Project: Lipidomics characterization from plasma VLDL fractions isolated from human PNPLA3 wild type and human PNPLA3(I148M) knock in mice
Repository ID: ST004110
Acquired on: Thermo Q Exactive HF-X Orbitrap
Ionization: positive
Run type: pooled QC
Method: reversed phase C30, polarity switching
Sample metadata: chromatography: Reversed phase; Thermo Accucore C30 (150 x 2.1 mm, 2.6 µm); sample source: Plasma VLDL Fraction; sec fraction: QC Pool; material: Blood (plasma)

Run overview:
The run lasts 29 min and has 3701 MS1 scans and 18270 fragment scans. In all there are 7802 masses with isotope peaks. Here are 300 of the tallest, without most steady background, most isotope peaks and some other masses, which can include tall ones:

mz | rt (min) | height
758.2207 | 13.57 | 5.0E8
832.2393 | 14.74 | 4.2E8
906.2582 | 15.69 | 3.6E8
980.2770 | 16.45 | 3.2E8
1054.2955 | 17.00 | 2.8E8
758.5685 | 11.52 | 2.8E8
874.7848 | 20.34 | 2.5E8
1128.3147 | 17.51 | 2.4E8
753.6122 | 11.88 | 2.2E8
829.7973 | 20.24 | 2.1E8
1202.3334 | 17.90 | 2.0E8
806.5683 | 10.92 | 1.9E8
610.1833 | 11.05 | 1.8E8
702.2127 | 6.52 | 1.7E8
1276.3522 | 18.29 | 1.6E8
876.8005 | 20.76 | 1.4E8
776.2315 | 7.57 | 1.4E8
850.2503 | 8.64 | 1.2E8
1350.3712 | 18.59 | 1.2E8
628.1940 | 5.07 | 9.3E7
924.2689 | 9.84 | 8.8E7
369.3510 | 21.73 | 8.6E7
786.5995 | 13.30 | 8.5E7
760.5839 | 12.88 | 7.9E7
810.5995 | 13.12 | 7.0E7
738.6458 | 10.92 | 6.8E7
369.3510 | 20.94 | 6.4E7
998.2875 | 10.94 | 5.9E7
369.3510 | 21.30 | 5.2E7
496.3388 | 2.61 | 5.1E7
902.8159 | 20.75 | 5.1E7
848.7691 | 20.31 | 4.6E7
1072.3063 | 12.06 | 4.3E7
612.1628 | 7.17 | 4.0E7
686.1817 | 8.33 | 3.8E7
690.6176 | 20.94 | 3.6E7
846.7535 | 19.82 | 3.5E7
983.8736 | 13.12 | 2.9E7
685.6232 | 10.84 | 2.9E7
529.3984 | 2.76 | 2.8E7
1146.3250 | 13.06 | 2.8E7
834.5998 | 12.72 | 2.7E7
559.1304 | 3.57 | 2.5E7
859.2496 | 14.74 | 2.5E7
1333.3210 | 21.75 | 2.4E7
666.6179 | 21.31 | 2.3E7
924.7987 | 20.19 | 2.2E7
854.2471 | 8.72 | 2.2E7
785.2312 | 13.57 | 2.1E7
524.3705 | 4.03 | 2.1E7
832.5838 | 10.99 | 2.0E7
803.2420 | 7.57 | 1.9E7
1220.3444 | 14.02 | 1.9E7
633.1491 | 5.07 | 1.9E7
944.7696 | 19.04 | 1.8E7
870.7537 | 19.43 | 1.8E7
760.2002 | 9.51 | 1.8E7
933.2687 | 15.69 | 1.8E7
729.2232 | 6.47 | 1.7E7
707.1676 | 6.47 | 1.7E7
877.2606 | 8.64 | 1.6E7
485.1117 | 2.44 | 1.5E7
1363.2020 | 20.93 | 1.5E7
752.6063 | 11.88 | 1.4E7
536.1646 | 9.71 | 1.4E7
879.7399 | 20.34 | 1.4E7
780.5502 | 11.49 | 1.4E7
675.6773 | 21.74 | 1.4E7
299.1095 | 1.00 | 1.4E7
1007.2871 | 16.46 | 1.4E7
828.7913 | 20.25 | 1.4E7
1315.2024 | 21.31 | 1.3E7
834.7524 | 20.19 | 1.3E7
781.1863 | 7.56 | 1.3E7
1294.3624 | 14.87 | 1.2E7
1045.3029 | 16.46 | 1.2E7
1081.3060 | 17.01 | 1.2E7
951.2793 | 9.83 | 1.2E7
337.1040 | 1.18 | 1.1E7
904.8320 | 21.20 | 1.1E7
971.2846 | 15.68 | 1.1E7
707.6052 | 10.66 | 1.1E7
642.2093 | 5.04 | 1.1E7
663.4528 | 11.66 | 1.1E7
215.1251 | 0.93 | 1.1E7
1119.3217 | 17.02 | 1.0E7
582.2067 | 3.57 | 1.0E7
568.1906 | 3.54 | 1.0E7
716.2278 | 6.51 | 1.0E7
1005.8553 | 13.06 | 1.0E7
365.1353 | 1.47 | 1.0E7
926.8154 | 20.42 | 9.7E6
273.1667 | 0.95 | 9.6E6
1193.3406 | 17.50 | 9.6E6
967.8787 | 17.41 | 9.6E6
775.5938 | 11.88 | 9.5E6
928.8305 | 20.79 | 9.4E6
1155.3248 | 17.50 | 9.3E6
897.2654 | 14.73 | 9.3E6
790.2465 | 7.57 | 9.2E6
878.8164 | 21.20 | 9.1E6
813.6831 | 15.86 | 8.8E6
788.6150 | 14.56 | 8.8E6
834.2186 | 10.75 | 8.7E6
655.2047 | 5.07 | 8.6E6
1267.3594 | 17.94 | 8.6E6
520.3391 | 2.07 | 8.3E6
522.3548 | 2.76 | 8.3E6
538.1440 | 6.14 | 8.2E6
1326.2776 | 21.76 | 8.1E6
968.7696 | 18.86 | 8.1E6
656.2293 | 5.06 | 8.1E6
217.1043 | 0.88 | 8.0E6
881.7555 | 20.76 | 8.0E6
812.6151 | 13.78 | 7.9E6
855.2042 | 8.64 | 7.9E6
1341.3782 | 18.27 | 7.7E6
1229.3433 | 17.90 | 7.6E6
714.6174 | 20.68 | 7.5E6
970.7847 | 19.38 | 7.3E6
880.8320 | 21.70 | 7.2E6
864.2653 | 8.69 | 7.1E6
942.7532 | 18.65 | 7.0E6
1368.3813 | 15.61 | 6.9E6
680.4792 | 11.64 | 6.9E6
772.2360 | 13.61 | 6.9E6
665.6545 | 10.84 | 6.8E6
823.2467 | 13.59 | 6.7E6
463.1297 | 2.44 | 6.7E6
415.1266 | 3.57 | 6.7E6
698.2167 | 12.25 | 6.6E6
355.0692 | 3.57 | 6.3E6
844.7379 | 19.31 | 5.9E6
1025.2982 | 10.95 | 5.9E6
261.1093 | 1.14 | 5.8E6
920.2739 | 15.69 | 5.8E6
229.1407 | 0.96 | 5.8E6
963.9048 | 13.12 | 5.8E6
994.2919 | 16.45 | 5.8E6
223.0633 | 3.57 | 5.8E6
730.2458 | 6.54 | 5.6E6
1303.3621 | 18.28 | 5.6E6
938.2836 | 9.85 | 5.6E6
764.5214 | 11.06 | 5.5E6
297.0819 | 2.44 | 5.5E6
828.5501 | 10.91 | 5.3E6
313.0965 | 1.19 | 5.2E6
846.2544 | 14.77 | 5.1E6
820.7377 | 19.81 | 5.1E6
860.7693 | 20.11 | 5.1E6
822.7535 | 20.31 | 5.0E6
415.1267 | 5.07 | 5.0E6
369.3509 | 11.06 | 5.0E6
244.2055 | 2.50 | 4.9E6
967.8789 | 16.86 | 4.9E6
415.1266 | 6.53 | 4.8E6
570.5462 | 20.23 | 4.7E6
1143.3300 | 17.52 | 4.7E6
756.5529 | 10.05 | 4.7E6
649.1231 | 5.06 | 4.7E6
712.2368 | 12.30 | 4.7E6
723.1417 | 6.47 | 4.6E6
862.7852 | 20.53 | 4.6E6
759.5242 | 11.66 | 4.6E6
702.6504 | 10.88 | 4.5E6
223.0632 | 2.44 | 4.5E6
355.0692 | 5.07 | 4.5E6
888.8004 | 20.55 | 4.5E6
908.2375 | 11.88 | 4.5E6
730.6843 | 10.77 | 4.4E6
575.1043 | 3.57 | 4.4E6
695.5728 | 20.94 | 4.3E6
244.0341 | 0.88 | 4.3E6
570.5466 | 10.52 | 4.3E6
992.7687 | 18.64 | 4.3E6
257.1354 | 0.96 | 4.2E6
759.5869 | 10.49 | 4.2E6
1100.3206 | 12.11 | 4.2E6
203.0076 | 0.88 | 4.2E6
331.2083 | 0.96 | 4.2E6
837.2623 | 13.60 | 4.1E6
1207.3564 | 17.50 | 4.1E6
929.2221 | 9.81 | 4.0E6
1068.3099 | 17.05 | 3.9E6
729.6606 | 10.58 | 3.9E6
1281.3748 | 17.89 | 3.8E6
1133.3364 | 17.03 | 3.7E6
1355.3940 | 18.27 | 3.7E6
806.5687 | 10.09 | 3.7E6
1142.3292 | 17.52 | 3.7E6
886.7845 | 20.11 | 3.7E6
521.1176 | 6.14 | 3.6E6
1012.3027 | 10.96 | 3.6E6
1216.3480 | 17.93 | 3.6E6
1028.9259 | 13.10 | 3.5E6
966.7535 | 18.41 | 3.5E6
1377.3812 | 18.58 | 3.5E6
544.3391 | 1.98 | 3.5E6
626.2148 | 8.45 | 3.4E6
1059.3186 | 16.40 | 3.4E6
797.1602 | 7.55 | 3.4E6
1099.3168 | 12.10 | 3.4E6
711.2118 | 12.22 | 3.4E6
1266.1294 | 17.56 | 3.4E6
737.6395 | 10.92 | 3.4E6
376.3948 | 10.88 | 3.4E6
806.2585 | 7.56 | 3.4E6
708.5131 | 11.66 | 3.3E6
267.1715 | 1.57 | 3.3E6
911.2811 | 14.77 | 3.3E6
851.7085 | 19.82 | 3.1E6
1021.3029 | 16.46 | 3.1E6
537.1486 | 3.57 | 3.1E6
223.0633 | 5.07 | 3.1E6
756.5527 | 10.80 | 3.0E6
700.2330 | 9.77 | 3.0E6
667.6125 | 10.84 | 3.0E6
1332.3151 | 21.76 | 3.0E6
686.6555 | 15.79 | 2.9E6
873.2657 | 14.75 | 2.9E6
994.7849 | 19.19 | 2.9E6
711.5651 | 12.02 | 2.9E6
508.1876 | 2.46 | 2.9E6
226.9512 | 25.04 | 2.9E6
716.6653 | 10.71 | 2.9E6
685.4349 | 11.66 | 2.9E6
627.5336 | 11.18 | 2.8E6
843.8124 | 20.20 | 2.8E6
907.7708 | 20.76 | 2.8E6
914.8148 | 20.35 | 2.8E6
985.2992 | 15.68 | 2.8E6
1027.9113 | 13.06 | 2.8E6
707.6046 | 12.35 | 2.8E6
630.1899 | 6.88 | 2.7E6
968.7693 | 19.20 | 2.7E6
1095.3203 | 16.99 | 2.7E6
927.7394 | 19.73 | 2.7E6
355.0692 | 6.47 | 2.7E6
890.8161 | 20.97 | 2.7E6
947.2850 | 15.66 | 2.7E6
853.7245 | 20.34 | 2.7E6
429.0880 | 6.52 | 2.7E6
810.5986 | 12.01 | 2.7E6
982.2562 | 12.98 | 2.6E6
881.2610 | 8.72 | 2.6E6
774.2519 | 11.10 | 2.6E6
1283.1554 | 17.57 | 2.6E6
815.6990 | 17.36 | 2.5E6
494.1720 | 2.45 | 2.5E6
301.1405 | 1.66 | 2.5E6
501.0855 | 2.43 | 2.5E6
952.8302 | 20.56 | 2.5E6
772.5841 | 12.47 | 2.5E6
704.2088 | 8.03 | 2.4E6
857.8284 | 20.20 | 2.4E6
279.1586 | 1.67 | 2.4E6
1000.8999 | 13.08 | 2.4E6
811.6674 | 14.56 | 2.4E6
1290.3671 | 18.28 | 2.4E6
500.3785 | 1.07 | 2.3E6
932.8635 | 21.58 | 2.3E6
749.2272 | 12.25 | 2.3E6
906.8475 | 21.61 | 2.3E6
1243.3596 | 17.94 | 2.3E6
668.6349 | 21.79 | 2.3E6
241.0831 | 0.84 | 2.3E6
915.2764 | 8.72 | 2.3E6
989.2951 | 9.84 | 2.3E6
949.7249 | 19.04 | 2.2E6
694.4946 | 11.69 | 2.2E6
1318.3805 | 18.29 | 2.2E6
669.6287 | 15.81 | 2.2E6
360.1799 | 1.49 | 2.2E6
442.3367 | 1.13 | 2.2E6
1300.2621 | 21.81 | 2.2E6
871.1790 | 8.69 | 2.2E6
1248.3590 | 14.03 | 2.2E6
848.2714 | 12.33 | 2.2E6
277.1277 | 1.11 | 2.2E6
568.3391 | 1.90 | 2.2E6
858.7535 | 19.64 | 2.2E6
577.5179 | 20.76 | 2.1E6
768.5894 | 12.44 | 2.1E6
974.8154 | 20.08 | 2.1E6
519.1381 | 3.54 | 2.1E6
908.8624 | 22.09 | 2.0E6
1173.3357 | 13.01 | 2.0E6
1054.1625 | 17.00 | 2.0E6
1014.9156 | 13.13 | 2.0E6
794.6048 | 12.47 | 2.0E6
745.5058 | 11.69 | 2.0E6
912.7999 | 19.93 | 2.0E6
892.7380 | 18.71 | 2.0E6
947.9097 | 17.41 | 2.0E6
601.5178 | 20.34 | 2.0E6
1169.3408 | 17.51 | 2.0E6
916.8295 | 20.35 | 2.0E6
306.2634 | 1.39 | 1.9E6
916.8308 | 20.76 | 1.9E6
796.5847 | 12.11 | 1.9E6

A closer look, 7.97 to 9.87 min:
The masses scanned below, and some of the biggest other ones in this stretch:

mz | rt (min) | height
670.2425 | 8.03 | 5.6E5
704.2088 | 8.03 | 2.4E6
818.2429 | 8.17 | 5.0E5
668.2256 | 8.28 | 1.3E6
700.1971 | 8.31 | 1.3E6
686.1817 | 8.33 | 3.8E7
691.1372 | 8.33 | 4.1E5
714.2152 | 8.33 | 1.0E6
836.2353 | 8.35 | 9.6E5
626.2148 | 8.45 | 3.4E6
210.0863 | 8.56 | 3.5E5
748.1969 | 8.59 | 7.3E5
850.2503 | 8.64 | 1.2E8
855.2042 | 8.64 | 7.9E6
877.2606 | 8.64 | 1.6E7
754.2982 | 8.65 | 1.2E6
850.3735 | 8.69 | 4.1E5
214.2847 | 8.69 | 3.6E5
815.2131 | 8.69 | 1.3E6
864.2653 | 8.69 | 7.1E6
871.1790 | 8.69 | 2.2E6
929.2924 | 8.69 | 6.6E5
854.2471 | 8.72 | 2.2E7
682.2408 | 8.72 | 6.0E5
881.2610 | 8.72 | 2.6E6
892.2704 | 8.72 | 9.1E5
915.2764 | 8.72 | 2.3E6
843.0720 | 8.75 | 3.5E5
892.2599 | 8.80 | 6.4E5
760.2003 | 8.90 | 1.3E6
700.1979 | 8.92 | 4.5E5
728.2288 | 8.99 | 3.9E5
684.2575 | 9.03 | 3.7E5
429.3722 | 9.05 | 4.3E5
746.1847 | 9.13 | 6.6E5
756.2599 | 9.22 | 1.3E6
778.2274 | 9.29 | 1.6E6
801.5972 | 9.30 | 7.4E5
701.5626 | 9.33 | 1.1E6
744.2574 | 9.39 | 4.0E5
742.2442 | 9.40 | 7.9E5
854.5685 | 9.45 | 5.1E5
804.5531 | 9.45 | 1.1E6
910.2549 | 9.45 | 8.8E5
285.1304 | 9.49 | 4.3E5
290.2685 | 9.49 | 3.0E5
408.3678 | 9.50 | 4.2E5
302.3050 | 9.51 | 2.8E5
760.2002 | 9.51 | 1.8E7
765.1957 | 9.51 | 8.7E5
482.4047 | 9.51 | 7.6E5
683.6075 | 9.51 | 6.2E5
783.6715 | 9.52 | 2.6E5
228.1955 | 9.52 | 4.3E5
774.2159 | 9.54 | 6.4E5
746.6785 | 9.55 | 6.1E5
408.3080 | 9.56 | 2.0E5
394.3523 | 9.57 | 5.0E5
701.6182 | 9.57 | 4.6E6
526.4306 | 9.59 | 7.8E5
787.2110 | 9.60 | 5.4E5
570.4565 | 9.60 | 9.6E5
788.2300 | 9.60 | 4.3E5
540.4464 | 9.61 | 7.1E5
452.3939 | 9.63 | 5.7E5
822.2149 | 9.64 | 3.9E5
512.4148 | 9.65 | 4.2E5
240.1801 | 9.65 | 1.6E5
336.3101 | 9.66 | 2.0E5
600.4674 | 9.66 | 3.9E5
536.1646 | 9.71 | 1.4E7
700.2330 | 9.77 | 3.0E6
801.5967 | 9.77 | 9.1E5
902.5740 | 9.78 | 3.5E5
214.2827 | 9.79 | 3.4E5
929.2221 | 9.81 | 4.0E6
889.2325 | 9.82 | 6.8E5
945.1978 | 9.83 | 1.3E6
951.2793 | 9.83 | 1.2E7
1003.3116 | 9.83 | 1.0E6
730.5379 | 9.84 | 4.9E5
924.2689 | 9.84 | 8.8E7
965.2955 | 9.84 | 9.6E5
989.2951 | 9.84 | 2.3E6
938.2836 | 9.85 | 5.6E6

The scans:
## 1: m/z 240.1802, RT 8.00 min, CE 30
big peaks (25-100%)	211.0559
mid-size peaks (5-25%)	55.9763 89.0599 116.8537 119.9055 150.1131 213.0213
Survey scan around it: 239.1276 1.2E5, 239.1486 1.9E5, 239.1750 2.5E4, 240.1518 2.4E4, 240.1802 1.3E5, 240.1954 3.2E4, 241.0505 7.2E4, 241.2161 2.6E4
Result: Low-mass fragments fit 150.1131 C6H16NO3+.

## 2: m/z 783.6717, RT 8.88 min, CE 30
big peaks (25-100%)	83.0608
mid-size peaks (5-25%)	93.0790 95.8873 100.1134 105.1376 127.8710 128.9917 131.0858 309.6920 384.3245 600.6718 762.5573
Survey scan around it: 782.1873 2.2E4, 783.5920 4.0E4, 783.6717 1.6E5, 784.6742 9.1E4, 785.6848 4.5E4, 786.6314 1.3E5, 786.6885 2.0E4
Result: Low-mass fragments fit 131.0858 C10H11+, 83.0608 C4H7N2+.

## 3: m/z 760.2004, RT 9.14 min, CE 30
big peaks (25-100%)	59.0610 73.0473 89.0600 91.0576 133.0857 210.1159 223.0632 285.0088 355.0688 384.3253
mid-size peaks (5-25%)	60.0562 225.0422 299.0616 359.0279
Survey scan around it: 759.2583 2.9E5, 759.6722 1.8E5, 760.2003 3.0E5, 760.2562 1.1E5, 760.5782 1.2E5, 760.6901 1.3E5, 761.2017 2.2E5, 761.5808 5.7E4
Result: Reads as siloxane background ion. A better scan would help confirm this. Estimated probability 0.93. The spectrum may be mixed.

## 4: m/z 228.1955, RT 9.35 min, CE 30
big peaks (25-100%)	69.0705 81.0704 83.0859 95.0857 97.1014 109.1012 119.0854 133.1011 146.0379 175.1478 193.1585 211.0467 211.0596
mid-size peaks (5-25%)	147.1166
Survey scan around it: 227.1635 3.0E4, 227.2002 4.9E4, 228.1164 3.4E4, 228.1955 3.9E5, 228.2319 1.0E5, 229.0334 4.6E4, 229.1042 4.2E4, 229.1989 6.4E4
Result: Composition C13H26NO2+; not identified further. Estimated probability 1.00.
Assigned peaks: 69.0705 = C5H9+; 81.0704 = C6H9+; 83.0859 = C6H11+; 95.0857 = C7H11+; 97.1014 = C7H13+; 109.1012 = C8H13+; 119.0854 = C9H11+; 133.1011 = C10H13+; 147.1166 = C11H15+; 175.1478 = C13H19+ loss of 2 H2O + NH3; 193.1585 = C13H21O+ loss of H2O + NH3

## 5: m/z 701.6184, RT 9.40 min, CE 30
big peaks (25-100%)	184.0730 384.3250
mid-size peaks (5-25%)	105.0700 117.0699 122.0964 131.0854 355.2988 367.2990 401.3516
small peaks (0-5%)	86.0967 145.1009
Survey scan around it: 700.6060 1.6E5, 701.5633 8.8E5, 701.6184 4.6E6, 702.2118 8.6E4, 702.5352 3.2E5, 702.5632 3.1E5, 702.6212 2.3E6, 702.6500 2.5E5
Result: Low-mass fragments fit 131.0854 C10H11+, 122.0964 C8H12N+, 117.0699 C9H9+, 105.0700 C8H9+.

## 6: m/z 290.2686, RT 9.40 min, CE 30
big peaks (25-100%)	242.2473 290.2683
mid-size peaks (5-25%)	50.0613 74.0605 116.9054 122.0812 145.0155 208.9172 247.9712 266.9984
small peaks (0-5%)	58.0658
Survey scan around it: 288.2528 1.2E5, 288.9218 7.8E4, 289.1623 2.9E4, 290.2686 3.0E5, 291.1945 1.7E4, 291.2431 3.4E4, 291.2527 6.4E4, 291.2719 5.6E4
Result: Best ion formula, uncertain: C16H36NO3+. Estimated probability 0.59.
Assigned peaks: 58.0658 = C3H8N+; 74.0605 = C3H8NO+; 122.0812 = C4H12NO3+; 242.2473 = C15H32NO+ loss of CH4O2; 290.2683 = precursor
Structure candidates, most likely first: dodecyl-hydroxy-bis(2-hydroxyethyl)azanium, CCCCCCCCCCCC[N+](O)(CCO)CCO as [M]+, p=0.08; 16-hydroxypalmitic acid, O=C(O)CCCCCCCCCCCCCCCO as [M+NH4]+, p=0.03; something else, p=0.89

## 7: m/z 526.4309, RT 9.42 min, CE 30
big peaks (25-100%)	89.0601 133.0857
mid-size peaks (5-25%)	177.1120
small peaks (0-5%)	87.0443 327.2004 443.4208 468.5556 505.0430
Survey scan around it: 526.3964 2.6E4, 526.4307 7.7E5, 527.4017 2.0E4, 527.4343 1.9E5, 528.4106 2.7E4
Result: Ion C27H60NO8+, likely [M+NH4]+ of C27H56O8; structure open. Estimated probability 0.96.
Assigned peaks: 87.0443 = C4H7O2+
Structure candidates for C27H56O8 [M+NH4]+, most likely first: CCCCCCCCCCCCCOCCOCCOCCOCCOCCOCCOCCO, p=0.19; CCCCCCCCCCCC(C)OCCOCCOCCOCCOCCOCCOCCO (in silico), p=0.10; something else, p=0.71

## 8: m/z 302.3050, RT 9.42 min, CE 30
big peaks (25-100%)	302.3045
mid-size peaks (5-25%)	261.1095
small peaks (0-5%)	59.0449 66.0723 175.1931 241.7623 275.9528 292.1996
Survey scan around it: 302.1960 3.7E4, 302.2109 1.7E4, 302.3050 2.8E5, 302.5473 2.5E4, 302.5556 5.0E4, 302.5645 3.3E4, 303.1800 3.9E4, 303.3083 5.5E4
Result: Best ion formula, uncertain: C18H40NO2+.

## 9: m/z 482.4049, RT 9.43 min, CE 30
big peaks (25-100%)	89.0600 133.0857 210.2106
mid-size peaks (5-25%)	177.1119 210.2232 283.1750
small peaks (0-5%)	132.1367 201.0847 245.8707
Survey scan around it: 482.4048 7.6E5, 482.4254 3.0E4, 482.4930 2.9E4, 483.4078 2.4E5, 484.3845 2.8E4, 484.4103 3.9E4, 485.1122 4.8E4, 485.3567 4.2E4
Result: Ion C25H56NO7+, likely [M+NH4]+ of C25H52O7; structure open. Estimated probability 0.94.
Assigned peaks: 283.1750 = C12H27O7+
Structure candidates for C25H52O7 [M+NH4]+, most likely first: CCCCCCCCCCCCCOCCOCCOCCOCCOCCOCCO, p=0.50; something else, p=0.50

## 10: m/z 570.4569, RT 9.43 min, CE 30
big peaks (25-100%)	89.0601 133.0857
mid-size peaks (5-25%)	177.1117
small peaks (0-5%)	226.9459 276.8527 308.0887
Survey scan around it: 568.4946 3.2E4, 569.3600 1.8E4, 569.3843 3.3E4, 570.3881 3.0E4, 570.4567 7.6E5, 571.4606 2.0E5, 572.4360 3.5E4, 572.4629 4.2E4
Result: Ion C29H64NO9+, likely [M+NH4]+ of C29H60O9; structure open. Estimated probability 0.93.
Assigned peaks: 89.0601 = C4H9O2+; 133.0857 = C6H13O3+; 177.1117 = C8H17O4+
Structure candidates for C29H60O9 [M+NH4]+, most likely first: CCCCCCCCCCCC(C)OCCOCCOCCOCCOCCOCCOCCOCCO, p=0.26; CCCCCCCCCCCCCOCCOCCOCCOCCOCCOCCOCCOCCO, p=0.14; CCCCCCCCCCC(CC)OCCOCCOCCOCCOCCOCCOCCOCCO (in silico), p=0.04; CCCCCCC(CCCCCC)OCCOCCOCCOCCOCCOCCOCCOCCO (in silico), p=0.03; something else, p=0.53

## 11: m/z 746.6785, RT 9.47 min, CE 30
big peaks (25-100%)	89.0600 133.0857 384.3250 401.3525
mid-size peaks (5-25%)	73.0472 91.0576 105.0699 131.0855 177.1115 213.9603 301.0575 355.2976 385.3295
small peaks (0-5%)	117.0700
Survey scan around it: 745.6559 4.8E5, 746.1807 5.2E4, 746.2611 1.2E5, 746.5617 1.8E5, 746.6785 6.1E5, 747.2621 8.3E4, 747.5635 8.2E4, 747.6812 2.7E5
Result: Low-mass fragments fit 133.0857 C6H13O3+, 131.0855 C10H11+, 105.0699 C8H9+, 89.0600 C4H9O2+. Possible markers: 133.0857 (polyethylene glycol unit), 89.0600 (polyethylene glycol unit).

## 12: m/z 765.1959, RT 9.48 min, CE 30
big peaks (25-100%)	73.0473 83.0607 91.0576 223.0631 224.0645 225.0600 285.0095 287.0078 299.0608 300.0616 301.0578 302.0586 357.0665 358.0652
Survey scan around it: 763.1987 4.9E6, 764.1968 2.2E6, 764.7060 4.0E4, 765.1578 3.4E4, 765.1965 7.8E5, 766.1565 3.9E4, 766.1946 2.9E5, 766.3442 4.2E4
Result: Low-mass fragments fit 83.0607 C4H7N2+.

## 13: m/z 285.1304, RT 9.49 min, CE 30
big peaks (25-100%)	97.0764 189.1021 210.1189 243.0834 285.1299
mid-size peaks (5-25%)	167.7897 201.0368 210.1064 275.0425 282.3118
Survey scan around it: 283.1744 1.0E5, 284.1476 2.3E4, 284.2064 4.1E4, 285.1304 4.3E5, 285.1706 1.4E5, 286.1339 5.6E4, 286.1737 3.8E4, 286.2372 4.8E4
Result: Neutral losses: C3H6 to 243.0834.

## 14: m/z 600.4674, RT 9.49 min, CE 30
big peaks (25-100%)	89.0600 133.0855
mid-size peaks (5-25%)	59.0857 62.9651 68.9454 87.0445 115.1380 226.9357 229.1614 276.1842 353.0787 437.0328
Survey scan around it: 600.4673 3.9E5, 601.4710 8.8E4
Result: [M+NH4]+ of C30H62O10: Polidocanol, CCCCCCCCCCCCOCCOCCOCCOCCOCCOCCOCCOCCOCCO, or an isomer much like it. Estimated probability 0.94. Likely class: Organooxygen compounds.
Assigned peaks: 59.0857 = C4H11+; 87.0445 = C4H7O2+; 89.0600 = C4H9O2+; 133.0855 = C6H13O3+
Structure candidates for C30H62O10 [M+NH4]+, most likely first: Polidocanol, CCCCCCCCCCCCOCCOCCOCCOCCOCCOCCOCCOCCOCCO, p=0.42; something else, p=0.58

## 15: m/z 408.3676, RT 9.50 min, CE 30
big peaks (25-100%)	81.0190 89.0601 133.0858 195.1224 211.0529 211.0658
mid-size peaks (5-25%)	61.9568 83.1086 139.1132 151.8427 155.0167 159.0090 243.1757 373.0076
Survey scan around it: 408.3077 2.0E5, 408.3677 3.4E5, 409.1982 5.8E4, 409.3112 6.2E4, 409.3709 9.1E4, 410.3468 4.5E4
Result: Composition C22H50NO5+; not identified further. A better scan would help confirm this.

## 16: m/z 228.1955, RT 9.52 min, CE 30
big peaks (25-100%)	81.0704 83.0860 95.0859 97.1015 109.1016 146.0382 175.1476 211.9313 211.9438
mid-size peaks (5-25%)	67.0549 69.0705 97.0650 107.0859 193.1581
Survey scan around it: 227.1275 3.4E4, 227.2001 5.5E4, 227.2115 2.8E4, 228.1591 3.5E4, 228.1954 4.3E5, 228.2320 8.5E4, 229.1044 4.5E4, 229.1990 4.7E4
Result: Composition C13H26NO2+; not identified further. Estimated probability 0.99.
Assigned peaks: 67.0549 = C5H7+; 69.0705 = C5H9+; 81.0704 = C6H9+; 83.0860 = C6H11+; 95.0859 = C7H11+; 97.0650 = C6H9O+; 97.1015 = C7H13+; 107.0859 = C8H11+; 109.1016 = C8H13+; 175.1476 = C13H19+ loss of 2 H2O + NH3; 193.1581 = C13H21O+ loss of H2O + NH3
Structure candidates, most likely first: decyl prop-2-ynoate, C#CC(=O)OCCCCCCCCCC as [M+NH4]+, p=0.16; 1-(heptan-2-ylamino)cyclopentane-1-carboxylic acid, CCCCCC(C)NC1(C(=O)O)CCCC1 as [M+H]+, p=0.05; [(5Z,9Z)-undeca-5,9-dienyl] acetate, CC=CCCC=CCCCCOC(C)=O as [M+NH4]+, p=0.04; something else, p=0.75

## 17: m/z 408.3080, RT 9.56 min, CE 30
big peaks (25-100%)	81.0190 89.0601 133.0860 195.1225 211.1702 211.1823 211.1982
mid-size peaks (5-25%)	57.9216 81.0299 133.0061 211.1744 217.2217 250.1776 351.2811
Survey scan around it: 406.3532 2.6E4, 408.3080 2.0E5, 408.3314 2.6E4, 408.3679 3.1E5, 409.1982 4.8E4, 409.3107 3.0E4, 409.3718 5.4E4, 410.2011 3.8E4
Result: Low-mass fragments fit 133.0860 C6H13O3+, 89.0601 C4H9O2+. Possible markers: 133.0860 (polyethylene glycol unit), 89.0601 (polyethylene glycol unit). The spectrum may be mixed.

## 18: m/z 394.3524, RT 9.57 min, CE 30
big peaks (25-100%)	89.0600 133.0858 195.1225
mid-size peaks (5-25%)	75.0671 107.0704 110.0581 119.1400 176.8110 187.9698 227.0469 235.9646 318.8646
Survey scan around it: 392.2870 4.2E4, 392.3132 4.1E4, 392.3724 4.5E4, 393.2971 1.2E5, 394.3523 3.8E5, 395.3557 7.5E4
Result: Ion C21H48NO5+, likely [M+NH4]+ of C21H44O5; structure open. Estimated probability 0.93.
Assigned peaks: 107.0704 = C4H11O3+; 195.1225 = C8H19O5+
Structure candidates for C21H44O5 [M+NH4]+, most likely first: 2-[2-[2-(2-tridecoxyethoxy)ethoxy]ethoxy]ethanol, CCCCCCCCCCCCCOCCOCCOCCOCCO, p=0.09; 2-[2-[2-(2-tridecan-7-yloxyethoxy)ethoxy]ethoxy]ethanol, CCCCCCC(CCCCCC)OCCOCCOCCOCCO, p=0.06; CCCCCCCCCCCC(C)OCCOCCOCCOCCO (in silico), p=0.04; something else, p=0.81

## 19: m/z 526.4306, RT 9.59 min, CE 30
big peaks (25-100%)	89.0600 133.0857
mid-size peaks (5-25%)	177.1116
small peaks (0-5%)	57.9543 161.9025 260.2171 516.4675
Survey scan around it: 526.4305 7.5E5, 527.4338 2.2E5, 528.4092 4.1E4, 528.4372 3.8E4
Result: Ion C27H60NO8+, likely [M+NH4]+ of C27H56O8; structure open. Estimated probability 0.94.
Structure candidates for C27H56O8 [M+NH4]+, most likely first: CCCCCCCCCCCCCOCCOCCOCCOCCOCCOCCOCCO, p=0.19; CCCCCCCCCCCC(C)OCCOCCOCCOCCOCCOCCOCCO (in silico), p=0.10; something else, p=0.71

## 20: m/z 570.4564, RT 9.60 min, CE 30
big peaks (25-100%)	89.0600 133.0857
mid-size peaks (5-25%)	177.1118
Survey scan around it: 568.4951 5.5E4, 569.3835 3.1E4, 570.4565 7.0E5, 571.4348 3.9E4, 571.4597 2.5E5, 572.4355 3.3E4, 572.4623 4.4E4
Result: Ion C29H64NO9+, likely [M+NH4]+ of C29H60O9; structure open. Estimated probability 0.94.
Assigned peaks: 89.0600 = C4H9O2+; 133.0857 = C6H13O3+; 177.1118 = C8H17O4+
Structure candidates for C29H60O9 [M+NH4]+, most likely first: CCCCCCCCCCCC(C)OCCOCCOCCOCCOCCOCCOCCOCCO, p=0.26; CCCCCCCCCCCCCOCCOCCOCCOCCOCCOCCOCCOCCO, p=0.14; CCCCCCCCCCC(CC)OCCOCCOCCOCCOCCOCCOCCOCCO (in silico), p=0.04; CCCCCCC(CCCCCC)OCCOCCOCCOCCOCCOCCOCCOCCO (in silico), p=0.03; something else, p=0.53

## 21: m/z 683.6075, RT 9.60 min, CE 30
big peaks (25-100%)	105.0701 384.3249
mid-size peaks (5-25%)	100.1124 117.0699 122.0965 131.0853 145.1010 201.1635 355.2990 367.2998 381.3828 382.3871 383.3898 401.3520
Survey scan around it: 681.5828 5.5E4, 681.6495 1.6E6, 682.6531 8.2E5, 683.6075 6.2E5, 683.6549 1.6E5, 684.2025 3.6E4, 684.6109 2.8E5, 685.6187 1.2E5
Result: Low-mass fragments fit 145.1010 C11H13+, 131.0853 C10H11+, 122.0965 C8H12N+, 117.0699 C9H9+, 105.0701 C8H9+, 100.1124 C6H14N+.

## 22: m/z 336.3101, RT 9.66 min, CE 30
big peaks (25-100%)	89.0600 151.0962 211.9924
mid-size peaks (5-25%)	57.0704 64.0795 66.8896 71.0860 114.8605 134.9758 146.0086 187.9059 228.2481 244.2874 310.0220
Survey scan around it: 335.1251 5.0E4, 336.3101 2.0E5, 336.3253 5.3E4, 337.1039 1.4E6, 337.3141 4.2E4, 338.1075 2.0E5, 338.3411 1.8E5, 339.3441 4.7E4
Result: Best ion formula, uncertain: C18H42NO4+. Some main peaks are unassigned, so the spectrum may be mixed.

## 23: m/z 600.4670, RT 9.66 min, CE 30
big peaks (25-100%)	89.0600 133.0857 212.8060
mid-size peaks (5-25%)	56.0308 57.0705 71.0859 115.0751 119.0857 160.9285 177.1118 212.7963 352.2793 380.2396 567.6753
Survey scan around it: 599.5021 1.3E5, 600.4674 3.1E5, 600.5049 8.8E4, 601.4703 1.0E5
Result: Likely Polidocanol, CCCCCCCCCCCCOCCOCCOCCOCCOCCOCCOCCOCCOCCO or a close isomer (C30H62O10, [M+NH4]+). Estimated probability 0.87. Likely class: Organooxygen compounds.
Assigned peaks: 57.0705 = C4H9+; 71.0859 = C5H11+; 89.0600 = C4H9O2+; 115.0751 = C6H11O2+; 119.0857 = C9H11+; 133.0857 = C6H13O3+; 177.1118 = C8H17O4+

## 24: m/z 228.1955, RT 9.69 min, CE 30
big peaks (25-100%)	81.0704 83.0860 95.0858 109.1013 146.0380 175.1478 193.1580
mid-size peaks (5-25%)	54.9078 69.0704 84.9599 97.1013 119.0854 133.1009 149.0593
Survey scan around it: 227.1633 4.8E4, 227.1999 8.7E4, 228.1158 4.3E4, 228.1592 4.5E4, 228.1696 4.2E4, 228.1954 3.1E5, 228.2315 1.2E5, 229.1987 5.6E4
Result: Composition C13H26NO2+; not identified further. Estimated probability 1.00.
Assigned peaks: 69.0704 = C5H9+; 81.0704 = C6H9+; 83.0860 = C6H11+; 95.0858 = C7H11+; 97.1013 = C7H13+; 109.1013 = C8H13+; 119.0854 = C9H11+; 133.1009 = C10H13+; 175.1478 = C13H19+ loss of 2 H2O + NH3; 193.1580 = C13H21O+ loss of H2O + NH3

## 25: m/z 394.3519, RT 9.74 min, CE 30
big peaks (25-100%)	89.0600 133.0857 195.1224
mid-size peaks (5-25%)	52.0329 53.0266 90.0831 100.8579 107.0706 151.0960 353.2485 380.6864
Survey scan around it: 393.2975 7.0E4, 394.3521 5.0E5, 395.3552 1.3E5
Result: Ion C21H48NO5+, likely [M+NH4]+ of C21H44O5; structure open. Estimated probability 0.94. Likely class: Organooxygen compounds.
Assigned peaks: 107.0706 = C4H11O3+; 151.0960 = C6H15O4+; 195.1224 = C8H19O5+
Structure candidates for C21H44O5 [M+NH4]+, most likely first: 2-[2-[2-(2-tridecoxyethoxy)ethoxy]ethoxy]ethanol, CCCCCCCCCCCCCOCCOCCOCCOCCO, p=0.09; 2-[2-[2-(2-tridecan-7-yloxyethoxy)ethoxy]ethoxy]ethanol, CCCCCCC(CCCCCC)OCCOCCOCCOCCO, p=0.06; CCCCCCCCCCCC(C)OCCOCCOCCOCCO (in silico), p=0.04; something else, p=0.81

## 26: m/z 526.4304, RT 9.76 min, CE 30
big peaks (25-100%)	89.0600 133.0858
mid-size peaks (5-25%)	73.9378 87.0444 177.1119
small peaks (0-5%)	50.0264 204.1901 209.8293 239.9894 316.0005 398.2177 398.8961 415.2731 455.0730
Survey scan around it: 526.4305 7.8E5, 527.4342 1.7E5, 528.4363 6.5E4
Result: Ion C27H60NO8+, likely [M+NH4]+ of C27H56O8; structure open. Estimated probability 0.94.
Assigned peaks: 87.0444 = C4H7O2+
Structure candidates for C27H56O8 [M+NH4]+, most likely first: CCCCCCCCCCCCCOCCOCCOCCOCCOCCOCCOCCO, p=0.19; CCCCCCCCCCCC(C)OCCOCCOCCOCCOCCOCCOCCO (in silico), p=0.10; something else, p=0.71

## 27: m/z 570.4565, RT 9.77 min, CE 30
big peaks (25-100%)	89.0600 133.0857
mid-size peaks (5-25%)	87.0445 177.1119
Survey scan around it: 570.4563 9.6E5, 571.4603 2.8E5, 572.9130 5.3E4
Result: Ion C29H64NO9+, likely [M+NH4]+ of C29H60O9; structure open. Estimated probability 0.93.
Assigned peaks: 87.0445 = C4H7O2+; 89.0600 = C4H9O2+; 133.0857 = C6H13O3+; 177.1119 = C8H17O4+
Structure candidates for C29H60O9 [M+NH4]+, most likely first: CCCCCCCCCCCC(C)OCCOCCOCCOCCOCCOCCOCCOCCO, p=0.26; CCCCCCCCCCCCCOCCOCCOCCOCCOCCOCCOCCOCCO, p=0.14; CCCCCCCCCCC(CC)OCCOCCOCCOCCOCCOCCOCCOCCO (in silico), p=0.04; CCCCCCC(CCCCCC)OCCOCCOCCOCCOCCOCCOCCOCCO (in silico), p=0.03; something else, p=0.53

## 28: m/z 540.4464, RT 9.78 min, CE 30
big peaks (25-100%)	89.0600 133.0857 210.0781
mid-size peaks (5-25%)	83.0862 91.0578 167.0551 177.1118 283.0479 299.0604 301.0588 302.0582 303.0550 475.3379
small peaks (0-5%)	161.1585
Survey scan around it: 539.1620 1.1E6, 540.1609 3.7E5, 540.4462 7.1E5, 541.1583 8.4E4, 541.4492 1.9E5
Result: Ion C28H62NO8+, likely [M+NH4]+ of C28H58O8; structure open. Estimated probability 0.74.
Assigned peaks: 83.0862 = C6H11+; 167.0551 = C5H11O6+
Structure candidates for C28H58O8 [M+NH4]+, most likely first: CCCCCCCCCCCCCCOCCOCCOCCOCCOCCOCCOCCO, p=0.46; something else, p=0.54

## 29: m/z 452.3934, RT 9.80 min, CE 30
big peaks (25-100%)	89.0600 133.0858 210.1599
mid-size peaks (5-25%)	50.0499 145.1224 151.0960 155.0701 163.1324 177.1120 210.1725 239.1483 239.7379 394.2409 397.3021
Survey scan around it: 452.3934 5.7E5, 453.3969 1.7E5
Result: Ion C24H54NO6+, likely [M+NH4]+ of C24H50O6; structure open. Estimated probability 0.74.
Assigned peaks: 145.1224 = C8H17O2+; 151.0960 = C6H15O4+; 155.0701 = C8H11O3+; 163.1324 = C8H19O3+; 239.1483 = C10H23O6+
Structure candidates for C24H50O6 [M+NH4]+, most likely first: CCCCCCCCCCCCCCOCCOCCOCCOCCOCCO, p=0.39; CCCCCCCCCCOCCOCCOCCOCCOCCOCCCC, p=0.11; something else, p=0.50

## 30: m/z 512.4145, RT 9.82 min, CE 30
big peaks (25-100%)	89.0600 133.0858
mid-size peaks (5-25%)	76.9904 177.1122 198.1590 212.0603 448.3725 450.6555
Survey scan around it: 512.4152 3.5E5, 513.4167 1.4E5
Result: [M+NH4]+ of C26H54O8; a weak lead is Dodecylheptaglycol, CCCCCCCCCCCCOCCOCCOCCOCCOCCOCCOCCO or something close to it. Estimated probability 0.52.
Assigned peaks: 89.0600 = C4H9O2+; 133.0858 = C6H13O3+; 177.1122 = C8H17O4+
Structure candidates for C26H54O8 [M+NH4]+, most likely first: Dodecylheptaglycol, CCCCCCCCCCCCOCCOCCOCCOCCOCCOCCOCCO, p=0.34; something else, p=0.66

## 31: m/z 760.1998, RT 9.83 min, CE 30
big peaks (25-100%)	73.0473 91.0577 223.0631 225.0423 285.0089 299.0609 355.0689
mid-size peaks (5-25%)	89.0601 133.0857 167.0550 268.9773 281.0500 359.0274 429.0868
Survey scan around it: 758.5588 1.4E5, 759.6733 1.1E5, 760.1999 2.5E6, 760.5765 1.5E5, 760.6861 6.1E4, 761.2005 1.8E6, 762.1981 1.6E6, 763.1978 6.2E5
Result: Low-mass fragments fit 133.0857 C6H13O3+, 89.0601 C4H9O2+.

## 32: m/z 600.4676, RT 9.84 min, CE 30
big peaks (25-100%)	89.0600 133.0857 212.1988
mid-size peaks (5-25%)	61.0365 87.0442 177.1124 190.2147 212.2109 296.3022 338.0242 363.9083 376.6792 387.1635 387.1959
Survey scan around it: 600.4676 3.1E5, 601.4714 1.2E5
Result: Likely Polidocanol, CCCCCCCCCCCCOCCOCCOCCOCCOCCOCCOCCOCCOCCO or a close isomer (C30H62O10, [M+NH4]+). Estimated probability 0.87.
Assigned peaks: 87.0442 = C4H7O2+; 89.0600 = C4H9O2+; 133.0857 = C6H13O3+; 177.1124 = C8H17O4+

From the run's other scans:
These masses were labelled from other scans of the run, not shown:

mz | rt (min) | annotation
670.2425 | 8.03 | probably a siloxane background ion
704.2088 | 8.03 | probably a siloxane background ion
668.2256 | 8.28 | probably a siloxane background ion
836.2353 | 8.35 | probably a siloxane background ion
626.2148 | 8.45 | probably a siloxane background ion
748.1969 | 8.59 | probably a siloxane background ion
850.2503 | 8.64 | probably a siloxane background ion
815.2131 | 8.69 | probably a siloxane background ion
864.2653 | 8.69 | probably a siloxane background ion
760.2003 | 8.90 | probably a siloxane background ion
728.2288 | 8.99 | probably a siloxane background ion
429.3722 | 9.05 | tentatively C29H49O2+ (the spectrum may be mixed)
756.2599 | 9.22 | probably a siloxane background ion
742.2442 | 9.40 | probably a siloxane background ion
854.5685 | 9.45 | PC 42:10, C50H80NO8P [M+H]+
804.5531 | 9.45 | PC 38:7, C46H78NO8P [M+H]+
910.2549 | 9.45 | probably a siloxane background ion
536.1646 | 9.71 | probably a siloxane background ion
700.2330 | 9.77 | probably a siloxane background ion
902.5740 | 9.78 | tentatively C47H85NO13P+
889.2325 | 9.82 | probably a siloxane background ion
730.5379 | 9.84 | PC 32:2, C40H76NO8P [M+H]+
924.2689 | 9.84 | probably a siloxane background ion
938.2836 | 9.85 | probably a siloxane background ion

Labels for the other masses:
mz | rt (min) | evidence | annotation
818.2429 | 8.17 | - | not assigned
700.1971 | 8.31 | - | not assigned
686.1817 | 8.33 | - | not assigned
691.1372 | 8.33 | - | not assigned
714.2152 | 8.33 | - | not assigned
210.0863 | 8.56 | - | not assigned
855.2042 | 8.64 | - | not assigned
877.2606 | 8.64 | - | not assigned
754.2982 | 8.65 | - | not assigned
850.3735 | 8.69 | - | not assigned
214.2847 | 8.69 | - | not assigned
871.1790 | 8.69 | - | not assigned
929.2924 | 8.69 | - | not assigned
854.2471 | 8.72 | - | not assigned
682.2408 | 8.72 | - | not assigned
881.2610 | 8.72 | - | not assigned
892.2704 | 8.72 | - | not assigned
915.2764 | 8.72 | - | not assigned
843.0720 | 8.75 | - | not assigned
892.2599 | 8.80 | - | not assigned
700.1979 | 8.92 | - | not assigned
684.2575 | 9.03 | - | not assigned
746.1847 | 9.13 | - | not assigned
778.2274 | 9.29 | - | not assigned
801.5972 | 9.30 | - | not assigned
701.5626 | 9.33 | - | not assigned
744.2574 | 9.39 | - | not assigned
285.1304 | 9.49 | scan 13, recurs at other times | not assigned (perhaps background, or a peak's tail)
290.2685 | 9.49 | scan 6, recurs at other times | tentatively C16H36NO3+ (perhaps background, or a peak's tail)
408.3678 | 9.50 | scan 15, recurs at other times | probably C22H50NO5+ (perhaps background, or a peak's tail)
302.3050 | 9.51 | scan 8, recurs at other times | tentatively C18H40NO2+ (perhaps background, or a peak's tail)
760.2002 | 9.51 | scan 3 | probably a siloxane background ion
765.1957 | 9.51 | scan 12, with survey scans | probably an isotope peak of 764.1969
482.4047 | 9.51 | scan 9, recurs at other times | probably C25H52O7 [M+NH4]+ (perhaps background, or a peak's tail)
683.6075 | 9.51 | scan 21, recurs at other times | not assigned (perhaps background, or a peak's tail)
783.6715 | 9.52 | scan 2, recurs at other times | not assigned (perhaps background, or a peak's tail)
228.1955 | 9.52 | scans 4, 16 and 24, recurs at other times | C13H26NO2+ (perhaps background, or a peak's tail)
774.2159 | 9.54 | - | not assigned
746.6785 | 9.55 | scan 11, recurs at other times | not assigned (perhaps background, or a peak's tail)
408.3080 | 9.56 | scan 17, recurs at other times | not assigned (perhaps background, or a peak's tail)
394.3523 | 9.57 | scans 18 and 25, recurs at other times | probably C21H44O5 [M+NH4]+ (perhaps background, or a peak's tail)
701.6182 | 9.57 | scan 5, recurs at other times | not assigned (perhaps background, or a peak's tail)
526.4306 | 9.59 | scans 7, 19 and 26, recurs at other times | probably C27H56O8 [M+NH4]+ (perhaps background, or a peak's tail)
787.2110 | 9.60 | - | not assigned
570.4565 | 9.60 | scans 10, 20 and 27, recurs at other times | probably C29H60O9 [M+NH4]+ (perhaps background, or a peak's tail)
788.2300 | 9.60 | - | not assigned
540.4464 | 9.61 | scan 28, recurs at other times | probably C28H58O8 [M+NH4]+ (perhaps background, or a peak's tail)
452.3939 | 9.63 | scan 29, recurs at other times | probably C24H50O6 [M+NH4]+ (perhaps background, or a peak's tail)
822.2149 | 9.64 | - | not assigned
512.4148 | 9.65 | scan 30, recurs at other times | tentatively Dodecylheptaglycol or an isomer, C26H54O8 [M+NH4]+, usually a lab contaminant (perhaps background, or a peak's tail)
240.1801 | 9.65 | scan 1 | not assigned
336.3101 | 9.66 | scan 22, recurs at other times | tentatively C18H42NO4+ (the spectrum may be mixed) (perhaps background, or a peak's tail)
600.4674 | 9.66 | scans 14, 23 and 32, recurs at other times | Polidocanol or an isomer, C30H62O10 [M+NH4]+, usually a lab contaminant (perhaps background, or a peak's tail)
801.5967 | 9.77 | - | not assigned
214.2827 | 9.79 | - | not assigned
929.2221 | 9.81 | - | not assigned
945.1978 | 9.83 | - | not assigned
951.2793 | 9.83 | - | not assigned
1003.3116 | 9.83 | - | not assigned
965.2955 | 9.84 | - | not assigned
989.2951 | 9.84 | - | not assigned